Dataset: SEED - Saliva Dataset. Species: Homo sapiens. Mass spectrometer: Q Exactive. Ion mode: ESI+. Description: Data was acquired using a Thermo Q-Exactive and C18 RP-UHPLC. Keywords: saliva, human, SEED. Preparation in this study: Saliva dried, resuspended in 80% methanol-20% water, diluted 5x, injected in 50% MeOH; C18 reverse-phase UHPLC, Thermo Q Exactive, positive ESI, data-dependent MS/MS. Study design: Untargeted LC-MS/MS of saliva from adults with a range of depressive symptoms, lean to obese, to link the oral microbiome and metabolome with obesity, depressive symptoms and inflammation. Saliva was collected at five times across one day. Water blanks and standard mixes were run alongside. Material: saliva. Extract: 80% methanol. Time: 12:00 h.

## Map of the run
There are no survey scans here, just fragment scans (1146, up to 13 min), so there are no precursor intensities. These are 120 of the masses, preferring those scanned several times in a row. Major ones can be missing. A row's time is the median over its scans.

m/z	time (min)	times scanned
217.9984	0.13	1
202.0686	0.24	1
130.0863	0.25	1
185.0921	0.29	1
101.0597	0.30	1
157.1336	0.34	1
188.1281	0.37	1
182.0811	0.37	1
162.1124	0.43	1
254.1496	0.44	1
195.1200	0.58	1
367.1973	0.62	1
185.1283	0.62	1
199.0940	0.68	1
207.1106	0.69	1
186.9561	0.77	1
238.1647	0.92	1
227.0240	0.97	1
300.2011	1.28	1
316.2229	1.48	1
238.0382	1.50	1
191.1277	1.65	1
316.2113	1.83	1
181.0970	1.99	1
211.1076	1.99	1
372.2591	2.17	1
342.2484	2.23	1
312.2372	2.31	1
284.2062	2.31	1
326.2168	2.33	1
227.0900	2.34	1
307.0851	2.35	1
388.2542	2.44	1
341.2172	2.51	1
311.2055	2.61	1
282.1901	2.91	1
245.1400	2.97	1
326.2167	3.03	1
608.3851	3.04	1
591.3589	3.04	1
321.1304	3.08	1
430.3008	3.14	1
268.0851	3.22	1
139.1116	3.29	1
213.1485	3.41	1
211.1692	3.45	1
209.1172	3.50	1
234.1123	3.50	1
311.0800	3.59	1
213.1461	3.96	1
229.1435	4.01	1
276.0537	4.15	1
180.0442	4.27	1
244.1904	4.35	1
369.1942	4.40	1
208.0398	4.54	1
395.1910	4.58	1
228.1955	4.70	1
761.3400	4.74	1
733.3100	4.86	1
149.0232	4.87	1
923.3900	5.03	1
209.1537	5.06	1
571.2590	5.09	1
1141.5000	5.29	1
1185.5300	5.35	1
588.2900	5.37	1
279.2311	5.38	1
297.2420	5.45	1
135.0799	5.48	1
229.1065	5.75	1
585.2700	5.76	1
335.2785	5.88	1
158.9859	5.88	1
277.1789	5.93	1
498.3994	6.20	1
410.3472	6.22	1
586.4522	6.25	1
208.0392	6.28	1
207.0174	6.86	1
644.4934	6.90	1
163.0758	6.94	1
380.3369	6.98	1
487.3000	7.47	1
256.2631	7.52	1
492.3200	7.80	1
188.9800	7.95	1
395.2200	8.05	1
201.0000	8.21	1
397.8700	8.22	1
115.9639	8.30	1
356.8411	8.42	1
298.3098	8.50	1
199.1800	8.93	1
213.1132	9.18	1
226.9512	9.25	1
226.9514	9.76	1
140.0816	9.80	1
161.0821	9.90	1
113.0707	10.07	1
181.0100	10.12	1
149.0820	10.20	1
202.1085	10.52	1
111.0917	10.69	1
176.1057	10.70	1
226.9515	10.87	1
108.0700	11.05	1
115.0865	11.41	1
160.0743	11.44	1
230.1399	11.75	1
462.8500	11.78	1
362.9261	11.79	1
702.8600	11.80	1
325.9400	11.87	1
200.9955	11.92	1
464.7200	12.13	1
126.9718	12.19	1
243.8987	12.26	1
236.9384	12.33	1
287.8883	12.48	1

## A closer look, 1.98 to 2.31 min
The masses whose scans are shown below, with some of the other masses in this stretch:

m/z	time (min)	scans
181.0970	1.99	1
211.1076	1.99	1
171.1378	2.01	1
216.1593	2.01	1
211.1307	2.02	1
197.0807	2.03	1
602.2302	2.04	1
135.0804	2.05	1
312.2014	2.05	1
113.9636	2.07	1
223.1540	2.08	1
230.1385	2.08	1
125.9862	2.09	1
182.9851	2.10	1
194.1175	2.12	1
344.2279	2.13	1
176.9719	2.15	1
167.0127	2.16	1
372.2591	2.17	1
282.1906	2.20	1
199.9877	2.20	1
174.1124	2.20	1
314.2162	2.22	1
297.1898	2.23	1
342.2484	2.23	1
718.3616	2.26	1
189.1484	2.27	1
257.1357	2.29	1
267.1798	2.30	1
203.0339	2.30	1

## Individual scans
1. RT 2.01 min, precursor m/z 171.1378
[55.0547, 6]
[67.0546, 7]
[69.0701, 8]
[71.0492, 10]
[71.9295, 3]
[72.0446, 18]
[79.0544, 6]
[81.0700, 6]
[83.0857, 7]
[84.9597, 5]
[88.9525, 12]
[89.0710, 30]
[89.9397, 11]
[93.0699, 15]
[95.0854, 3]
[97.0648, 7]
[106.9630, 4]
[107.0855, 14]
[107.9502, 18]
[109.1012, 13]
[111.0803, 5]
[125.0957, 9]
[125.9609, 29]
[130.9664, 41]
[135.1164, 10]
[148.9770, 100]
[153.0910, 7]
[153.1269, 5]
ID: Composition C10H19O2+; not identified further. Some main peaks are unassigned, so the spectrum may be mixed.

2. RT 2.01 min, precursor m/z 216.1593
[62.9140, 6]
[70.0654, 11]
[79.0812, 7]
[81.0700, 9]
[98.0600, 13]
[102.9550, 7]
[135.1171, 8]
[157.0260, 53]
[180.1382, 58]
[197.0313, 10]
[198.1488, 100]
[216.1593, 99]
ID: Ion C11H22NO3+, likely [M+H]+ of C11H21NO3; structure open. Confidence 0.90.
Peaks: 216.1593 = C11H22NO3+ precursor | 198.1488 = C11H20NO2+ (H2O lost) | 180.1382 = C11H18NO+ (2 H2O lost) | 135.1171 = C10H15+ | 98.0600 = C5H8NO+ (C6H14O2 lost) | 81.0700 = C6H9+ (C5H13NO3 lost) | 70.0654 = C4H8N+ (C7H14O3 lost)

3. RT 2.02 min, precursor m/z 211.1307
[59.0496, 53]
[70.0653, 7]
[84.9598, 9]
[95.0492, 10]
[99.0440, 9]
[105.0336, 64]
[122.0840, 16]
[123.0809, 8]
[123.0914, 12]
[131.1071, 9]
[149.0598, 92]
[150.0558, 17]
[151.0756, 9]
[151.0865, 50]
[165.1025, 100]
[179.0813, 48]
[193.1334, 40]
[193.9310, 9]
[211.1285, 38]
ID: Best ion formula, uncertain: C10H20NaO3+. This ion alone may not settle the call.

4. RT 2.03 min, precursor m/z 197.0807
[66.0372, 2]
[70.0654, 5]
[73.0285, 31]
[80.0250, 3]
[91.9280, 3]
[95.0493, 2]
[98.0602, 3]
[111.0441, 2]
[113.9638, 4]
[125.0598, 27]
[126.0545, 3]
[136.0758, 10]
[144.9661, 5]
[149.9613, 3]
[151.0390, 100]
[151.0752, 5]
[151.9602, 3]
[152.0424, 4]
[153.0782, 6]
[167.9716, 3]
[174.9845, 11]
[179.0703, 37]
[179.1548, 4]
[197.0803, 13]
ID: Ion C10H13O4+, likely [M+H]+ of C10H12O4; structure open. Confidence 0.95.
Candidates for C10H12O4 [M+H]+, with the chance of each: beta-Hydroxypropiovanillone, COc1cc(C(=O)CCO)ccc1O, p=0.12 | something else, p=0.88
Peaks: 197.0803 = C10H13O4+ precursor | 179.0703 = C10H11O3+ (H2O lost) | 151.0752 = C9H11O2+ (CH2O2 lost) | 151.0390 = C8H7O3+ (C2H6O lost) | 125.0598 = C7H9O2+ (C3H4O2 lost) | 73.0285 = C3H5O2+ (C7H8O2 lost)

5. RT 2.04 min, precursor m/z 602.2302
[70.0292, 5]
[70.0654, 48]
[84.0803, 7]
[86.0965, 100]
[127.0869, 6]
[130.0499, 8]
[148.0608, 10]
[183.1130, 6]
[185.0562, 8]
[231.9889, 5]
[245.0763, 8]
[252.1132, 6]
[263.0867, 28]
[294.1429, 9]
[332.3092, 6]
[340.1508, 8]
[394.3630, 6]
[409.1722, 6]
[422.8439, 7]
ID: Ion C24H36N5O13+, likely [M+H]+ of C24H35N5O13; structure open. Confidence 0.94.
Peaks: 409.1722 = C18H25N4O7+ (C6H11NO6 lost) | 340.1508 = C15H22N3O6+ | 263.0867 = C9H15N2O7+ | 252.1132 = C15H14N3O+ | 245.0763 = C9H13N2O6+ | 185.0562 = C7H9N2O4+ | 183.1130 = C9H15N2O2+ | 130.0499 = C5H8NO3+ | 127.0869 = C6H11N2O+ | 86.0965 = C5H12N+ | 84.0803 = C5H10N+ | 70.0654 = C4H8N+ | 70.0292 = C3H4NO+

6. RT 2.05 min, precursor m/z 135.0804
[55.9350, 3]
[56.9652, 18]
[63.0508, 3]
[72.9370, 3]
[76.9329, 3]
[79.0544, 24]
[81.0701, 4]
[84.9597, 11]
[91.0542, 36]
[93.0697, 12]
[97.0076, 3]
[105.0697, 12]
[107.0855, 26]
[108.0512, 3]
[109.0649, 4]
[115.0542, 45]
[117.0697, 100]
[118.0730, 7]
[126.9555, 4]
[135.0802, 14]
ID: Composition C9H11O+; not identified further. Confidence 1.00.
Peaks: 135.0802 = C9H11O+ precursor | 117.0697 = C9H9+ (H2O lost) | 107.0855 = C8H11+ (CO lost) | 105.0697 = C8H9+ (CH2O lost) | 93.0697 = C7H9+ (C2H2O lost) | 91.0542 = C7H7+ (C2H4O lost) | 79.0544 = C6H7+ (C3H4O lost)

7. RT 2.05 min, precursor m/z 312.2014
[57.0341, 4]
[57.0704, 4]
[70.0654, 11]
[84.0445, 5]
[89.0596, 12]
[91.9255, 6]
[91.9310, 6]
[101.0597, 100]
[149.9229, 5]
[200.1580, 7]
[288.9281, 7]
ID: Ion C13H30NO7+, likely [M+NH4]+ of C13H26O7; structure open. Confidence 0.93.
Candidates for C13H26O7 [M+NH4]+, with the chance of each: CCOC(=O)CCOCCOCCOCCOCCO, p=0.15 | CCC(=O)OCCOCCOCCOCCOCCO (in silico), p=0.13 | something else, p=0.72
Peaks: 101.0597 = C5H9O2+ | 89.0596 = C4H9O2+ | 57.0704 = C4H9+

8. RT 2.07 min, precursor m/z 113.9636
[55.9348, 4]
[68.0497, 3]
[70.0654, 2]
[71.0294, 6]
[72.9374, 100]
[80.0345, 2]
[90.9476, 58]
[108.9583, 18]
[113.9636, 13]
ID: Probably not a sample metabolite as such: iron adduct ion, FeC2H4NO+. Confidence 0.97.

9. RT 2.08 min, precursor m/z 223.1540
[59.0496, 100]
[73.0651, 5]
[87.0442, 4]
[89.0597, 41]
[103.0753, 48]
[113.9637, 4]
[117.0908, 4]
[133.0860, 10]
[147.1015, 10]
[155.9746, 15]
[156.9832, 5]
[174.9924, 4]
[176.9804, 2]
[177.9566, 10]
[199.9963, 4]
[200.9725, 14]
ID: Ion C10H23O5+, likely [M+H]+ of C10H22O5; structure open. Confidence 1.00.
Peaks: 147.1015 = C7H15O3+ (C3H8O2 lost) | 133.0860 = C6H13O3+ (C4H10O2 lost) | 103.0753 = C5H11O2+ (C5H12O3 lost) | 89.0597 = C4H9O2+ (C6H14O3 lost) | 73.0651 = C4H9O+ (C6H14O4 lost) | 59.0496 = C3H7O+ (C7H16O4 lost)

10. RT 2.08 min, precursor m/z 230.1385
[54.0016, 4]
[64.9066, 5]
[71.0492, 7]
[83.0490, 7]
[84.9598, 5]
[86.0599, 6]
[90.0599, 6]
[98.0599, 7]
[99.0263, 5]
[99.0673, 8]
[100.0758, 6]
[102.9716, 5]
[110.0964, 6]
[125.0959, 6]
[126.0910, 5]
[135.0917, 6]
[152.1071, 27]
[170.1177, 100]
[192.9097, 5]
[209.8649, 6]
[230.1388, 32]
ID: Composition C11H20NO4+; not identified further. Confidence 0.99.
Peaks: 230.1388 = C11H20NO4+ precursor | 170.1177 = C9H16NO2+ (C2H4O2 lost) | 152.1071 = C9H14NO+ (C2H6O3 lost) | 126.0910 = C7H12NO+ (C4H8O3 lost) | 125.0959 = C8H13O+ (C3H7NO3 lost) | 110.0964 = C7H12N+ (C4H8O4 lost) | 100.0758 = C5H10NO+ (C6H10O3 lost) | 98.0599 = C5H8NO+ (C6H12O3 lost) | 86.0599 = C4H8NO+ (C7H12O3 lost) | 83.0490 = C5H7O+ (C6H13NO3 lost) | 71.0492 = C4H7O+ (C7H13NO3 lost)

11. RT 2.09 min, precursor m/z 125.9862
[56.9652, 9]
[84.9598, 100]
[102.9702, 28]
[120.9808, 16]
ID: Probably not a sample metabolite as such: calcium adduct ion, CaC3H4NO2+. Confidence 0.65.

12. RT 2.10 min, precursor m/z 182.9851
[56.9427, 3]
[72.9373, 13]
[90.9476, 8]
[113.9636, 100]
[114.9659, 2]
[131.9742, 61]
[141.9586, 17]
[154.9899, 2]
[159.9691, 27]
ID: Likely inorganic or metal-containing ion. Confidence 0.80.

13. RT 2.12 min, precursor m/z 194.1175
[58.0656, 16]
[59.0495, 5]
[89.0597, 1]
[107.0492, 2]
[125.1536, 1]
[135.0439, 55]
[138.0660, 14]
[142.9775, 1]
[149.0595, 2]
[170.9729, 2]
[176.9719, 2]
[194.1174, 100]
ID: Tentatively (4-carboxyphenyl)methyl-trimethylazanium, C[N+](C)(C)Cc1ccc(C(=O)O)cc1 (C11H16NO2, [M]+). Confidence 0.55.
Candidates for C11H16NO2 [M]+, with the chance of each: (4-carboxyphenyl)methyl-trimethylazanium, C[N+](C)(C)Cc1ccc(C(=O)O)cc1, p=0.55 | (3-carboxyphenyl)methyl-trimethylazanium, C[N+](C)(C)Cc1cccc(C(=O)O)c1, p=0.06 | something else, p=0.39
Peaks: 194.1174 = C11H16NO2+ precursor | 135.0439 = C8H7O2+ (C3H9N lost) | 59.0495 = C3H7O+ (C8H9NO lost) | 58.0656 = C3H8N+ (C8H8O2 lost)

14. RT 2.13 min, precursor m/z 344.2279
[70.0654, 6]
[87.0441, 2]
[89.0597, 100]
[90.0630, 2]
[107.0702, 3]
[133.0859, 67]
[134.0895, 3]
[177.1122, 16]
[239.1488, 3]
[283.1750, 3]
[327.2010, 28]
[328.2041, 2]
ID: [M+NH4]+ of C14H30O8: heptaethylene glycol, OCCOCCOCCOCCOCCOCCOCCO. Confidence 0.96.
Candidates for C14H30O8 [M+NH4]+, with the chance of each: heptaethylene glycol, OCCOCCOCCOCCOCCOCCOCCO, p=0.96 | something else, p=0.04
Peaks: 327.2010 = C14H31O8+ (NH3 lost) | 177.1122 = C8H17O4+ (piece *CCOCCOCCOCCO) | 133.0859 = C6H13O3+ (piece *CCOCCOCCO) | 89.0597 = C4H9O2+ (piece *CCOCCO)

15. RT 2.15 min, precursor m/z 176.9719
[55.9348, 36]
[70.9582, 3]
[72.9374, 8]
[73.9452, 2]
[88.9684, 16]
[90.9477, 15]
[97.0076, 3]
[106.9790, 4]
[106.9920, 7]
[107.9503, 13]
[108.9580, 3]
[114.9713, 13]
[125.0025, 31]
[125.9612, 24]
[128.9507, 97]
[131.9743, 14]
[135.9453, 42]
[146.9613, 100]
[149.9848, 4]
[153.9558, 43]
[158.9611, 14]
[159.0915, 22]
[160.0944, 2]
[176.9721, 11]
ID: Likely inorganic or metal-containing ion. Confidence 0.80.

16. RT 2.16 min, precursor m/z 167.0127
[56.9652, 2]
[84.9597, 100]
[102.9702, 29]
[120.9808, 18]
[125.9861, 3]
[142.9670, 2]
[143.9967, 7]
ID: Likely inorganic or metal-containing ion. Confidence 0.80.

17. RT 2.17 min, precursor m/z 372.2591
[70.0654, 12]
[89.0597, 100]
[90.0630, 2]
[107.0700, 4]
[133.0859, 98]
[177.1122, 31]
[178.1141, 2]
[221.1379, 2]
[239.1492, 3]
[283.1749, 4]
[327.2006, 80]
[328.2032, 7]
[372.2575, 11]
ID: Ion C16H38NO8+, likely [M+NH4]+ of C16H34O8; structure open. Confidence 0.94. Likely class: Organooxygen compounds.
Candidates for C16H34O8 [M+NH4]+, with the chance of each: CCOCCOCCOCCOCCOCCOCCOCCO, p=0.20 | something else, p=0.80
Peaks: 372.2575 = C16H38NO8+ precursor | 327.2006 = C14H31O8+ (C2H7N lost) | 177.1122 = C8H17O4+ | 133.0859 = C6H13O3+ | 89.0597 = C4H9O2+

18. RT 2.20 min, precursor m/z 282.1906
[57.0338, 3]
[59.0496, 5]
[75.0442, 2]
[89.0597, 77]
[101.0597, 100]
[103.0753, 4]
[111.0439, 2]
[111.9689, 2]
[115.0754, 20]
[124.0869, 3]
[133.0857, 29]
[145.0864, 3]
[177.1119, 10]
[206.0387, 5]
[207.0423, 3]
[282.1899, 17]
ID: Tentatively 18-Crown-6, C1COCCOCCOCCOCCOCCO1 (C12H24O6, [M+NH4]+). Confidence 0.60.
Candidates for C12H24O6 [M+NH4]+, with the chance of each: 18-Crown-6, C1COCCOCCOCCOCCOCCO1, p=0.60 | 15-methyl-1,4,7,10,13-pentaoxacyclohexadecan-15-ol, CC1(O)COCCOCCOCCOCCOC1, p=0.04 | CC(=O)CCOCCOCCOCCOCCO, p=0.03 | something else, p=0.33
Peaks: 282.1899 = C12H28NO6+ precursor | 177.1119 = C8H17O4+ (C4H11NO2 lost) | 133.0857 = C6H13O3+ (C6H15NO3 lost) | 115.0754 = C6H11O2+ | 103.0753 = C5H11O2+ (C7H17NO4 lost) | 101.0597 = C5H9O2+ | 89.0597 = C4H9O2+ (C8H19NO4 lost) | 59.0496 = C3H7O+

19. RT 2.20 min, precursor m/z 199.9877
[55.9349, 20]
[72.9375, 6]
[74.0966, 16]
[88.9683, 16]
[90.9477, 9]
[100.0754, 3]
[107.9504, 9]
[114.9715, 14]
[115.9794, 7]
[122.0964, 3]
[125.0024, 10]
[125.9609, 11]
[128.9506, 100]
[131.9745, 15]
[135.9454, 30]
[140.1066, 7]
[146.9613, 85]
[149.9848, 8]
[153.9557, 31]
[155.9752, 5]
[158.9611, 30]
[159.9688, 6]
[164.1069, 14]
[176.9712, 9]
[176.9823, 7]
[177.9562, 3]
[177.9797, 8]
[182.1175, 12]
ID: Likely inorganic or metal-containing ion. Confidence 0.80.

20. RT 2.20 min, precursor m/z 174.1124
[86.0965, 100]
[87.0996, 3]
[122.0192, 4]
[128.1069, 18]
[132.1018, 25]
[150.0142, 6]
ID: Ion C8H16NO3+, likely [M+H]+ of C8H15NO3; structure open. Confidence 1.00.
Candidates for C8H15NO3 [M+H]+, with the chance of each: N-acetyl-l-leucine, CC(=O)NC(CC(C)C)C(=O)O, p=0.19 | N-Acetyl-allo-isoleucine, CCC(C)C(NC(C)=O)C(=O)O, p=0.12 | N-acetyl-d-norleucine, CCCCC(NC(C)=O)C(=O)O, p=0.10 | something else, p=0.59
Peaks: 132.1018 = C6H14NO2+ (C2H2O lost) | 128.1069 = C7H14NO+ (CH2O2 lost) | 86.0965 = C5H12N+ (C3H4O3 lost)

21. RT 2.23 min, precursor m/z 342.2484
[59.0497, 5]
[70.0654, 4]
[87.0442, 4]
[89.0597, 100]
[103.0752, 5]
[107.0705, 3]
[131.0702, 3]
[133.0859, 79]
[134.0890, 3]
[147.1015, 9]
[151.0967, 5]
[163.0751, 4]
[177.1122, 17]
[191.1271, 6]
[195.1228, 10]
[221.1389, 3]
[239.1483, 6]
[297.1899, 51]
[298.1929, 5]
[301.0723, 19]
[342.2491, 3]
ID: Ion C15H36NO7+, likely [M+NH4]+ of C15H32O7; structure open. A better scan would help confirm this. Confidence 0.75.
Peaks: 342.2491 = C15H36NO7+ precursor | 297.1899 = C13H29O7+ (C2H7N lost) | 239.1483 = C10H23O6+ (C5H13NO lost) | 195.1228 = C8H19O5+ (C7H17NO2 lost) | 177.1122 = C8H17O4+ | 151.0967 = C6H15O4+ (C9H21NO3 lost) | 147.1015 = C7H15O3+ | 133.0859 = C6H13O3+ | 103.0752 = C5H11O2+ | 89.0597 = C4H9O2+ | 87.0442 = C4H7O2+ | 59.0497 = C3H7O+

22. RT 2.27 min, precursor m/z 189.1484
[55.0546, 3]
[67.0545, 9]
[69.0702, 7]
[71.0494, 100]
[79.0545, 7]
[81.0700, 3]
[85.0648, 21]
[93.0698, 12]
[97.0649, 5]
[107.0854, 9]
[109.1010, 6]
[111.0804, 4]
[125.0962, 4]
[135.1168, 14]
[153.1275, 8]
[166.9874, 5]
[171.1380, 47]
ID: Ion C10H21O3+, likely [M+H]+ of C10H20O3; structure open. Confidence 0.97.
Candidates for C10H20O3 [M+H]+, with the chance of each: 10-Hydroxydecanoic acid, O=C(O)CCCCCCCCCO, p=0.06 | 2,6-Dimethyl-7-octene-2,3,6-triol, C=CC(C)(O)CCC(O)C(C)(C)O, p=0.04 | something else, p=0.90
Peaks: 171.1380 = C10H19O2+ (H2O lost) | 153.1275 = C10H17O+ (2 H2O lost) | 135.1168 = C10H15+ (3 H2O lost) | 111.0804 = C7H11O+ | 109.1010 = C8H13+ | 107.0854 = C8H11+ | 97.0649 = C6H9O+ | 93.0698 = C7H9+ | 85.0648 = C5H9O+ (C5H12O2 lost) | 79.0545 = C6H7+ | 71.0494 = C4H7O+ (C6H14O2 lost) | 69.0702 = C5H9+ (C5H12O3 lost) | 67.0545 = C5H7+

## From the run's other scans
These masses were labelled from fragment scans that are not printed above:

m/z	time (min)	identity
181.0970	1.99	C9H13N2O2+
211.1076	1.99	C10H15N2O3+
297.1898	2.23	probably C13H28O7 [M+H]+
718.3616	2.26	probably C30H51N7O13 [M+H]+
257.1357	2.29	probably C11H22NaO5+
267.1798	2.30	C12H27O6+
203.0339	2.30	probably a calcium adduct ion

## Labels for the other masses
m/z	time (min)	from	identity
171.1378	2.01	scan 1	probably C10H19O2+ (the spectrum may be mixed)
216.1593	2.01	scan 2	probably C11H21NO3 [M+H]+
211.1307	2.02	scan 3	tentatively C10H20NaO3+
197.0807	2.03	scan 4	probably C10H12O4 [M+H]+
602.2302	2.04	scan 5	probably C24H35N5O13 [M+H]+
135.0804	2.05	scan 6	C9H11O+
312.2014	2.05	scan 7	probably C13H26O7 [M+NH4]+
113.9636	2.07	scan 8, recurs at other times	probably an iron adduct ion (perhaps background, or a peak's tail)
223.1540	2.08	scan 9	probably C10H22O5 [M+H]+
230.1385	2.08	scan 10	C11H20NO4+
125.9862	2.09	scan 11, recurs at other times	probably a calcium adduct ion (perhaps background, or a peak's tail)
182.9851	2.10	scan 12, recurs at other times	probably an inorganic or metal-containing ion (perhaps background, or a peak's tail)
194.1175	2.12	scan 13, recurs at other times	tentatively (4-carboxyphenyl)methyl-trimethylazanium, C11H16NO2 [M]+, usually a lab contaminant (perhaps background, or a peak's tail)
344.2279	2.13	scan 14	heptaethylene glycol, C14H30O8 [M+NH4]+, usually a lab contaminant
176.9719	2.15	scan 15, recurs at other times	probably an inorganic or metal-containing ion (perhaps background, or a peak's tail)
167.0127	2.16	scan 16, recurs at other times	probably an inorganic or metal-containing ion (perhaps background, or a peak's tail)
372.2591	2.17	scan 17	probably C16H34O8 [M+NH4]+
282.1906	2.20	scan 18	tentatively 18-Crown-6, C12H24O6 [M+NH4]+, usually a lab contaminant
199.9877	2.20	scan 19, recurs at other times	probably an inorganic or metal-containing ion (perhaps background, or a peak's tail)
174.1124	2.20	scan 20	probably C8H15NO3 [M+H]+
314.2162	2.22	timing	probably [M+NH4]+ of the molecule that gives 297.1898 (C13H28O7)
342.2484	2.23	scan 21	probably C15H32O7 [M+NH4]+
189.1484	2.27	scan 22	probably C10H20O3 [M+H]+

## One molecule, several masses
- At 2.23 min, 2 masses probably come from one molecule, C13H28O7: 297.1898 [M+H]+ and 314.2162 [M+NH4]+.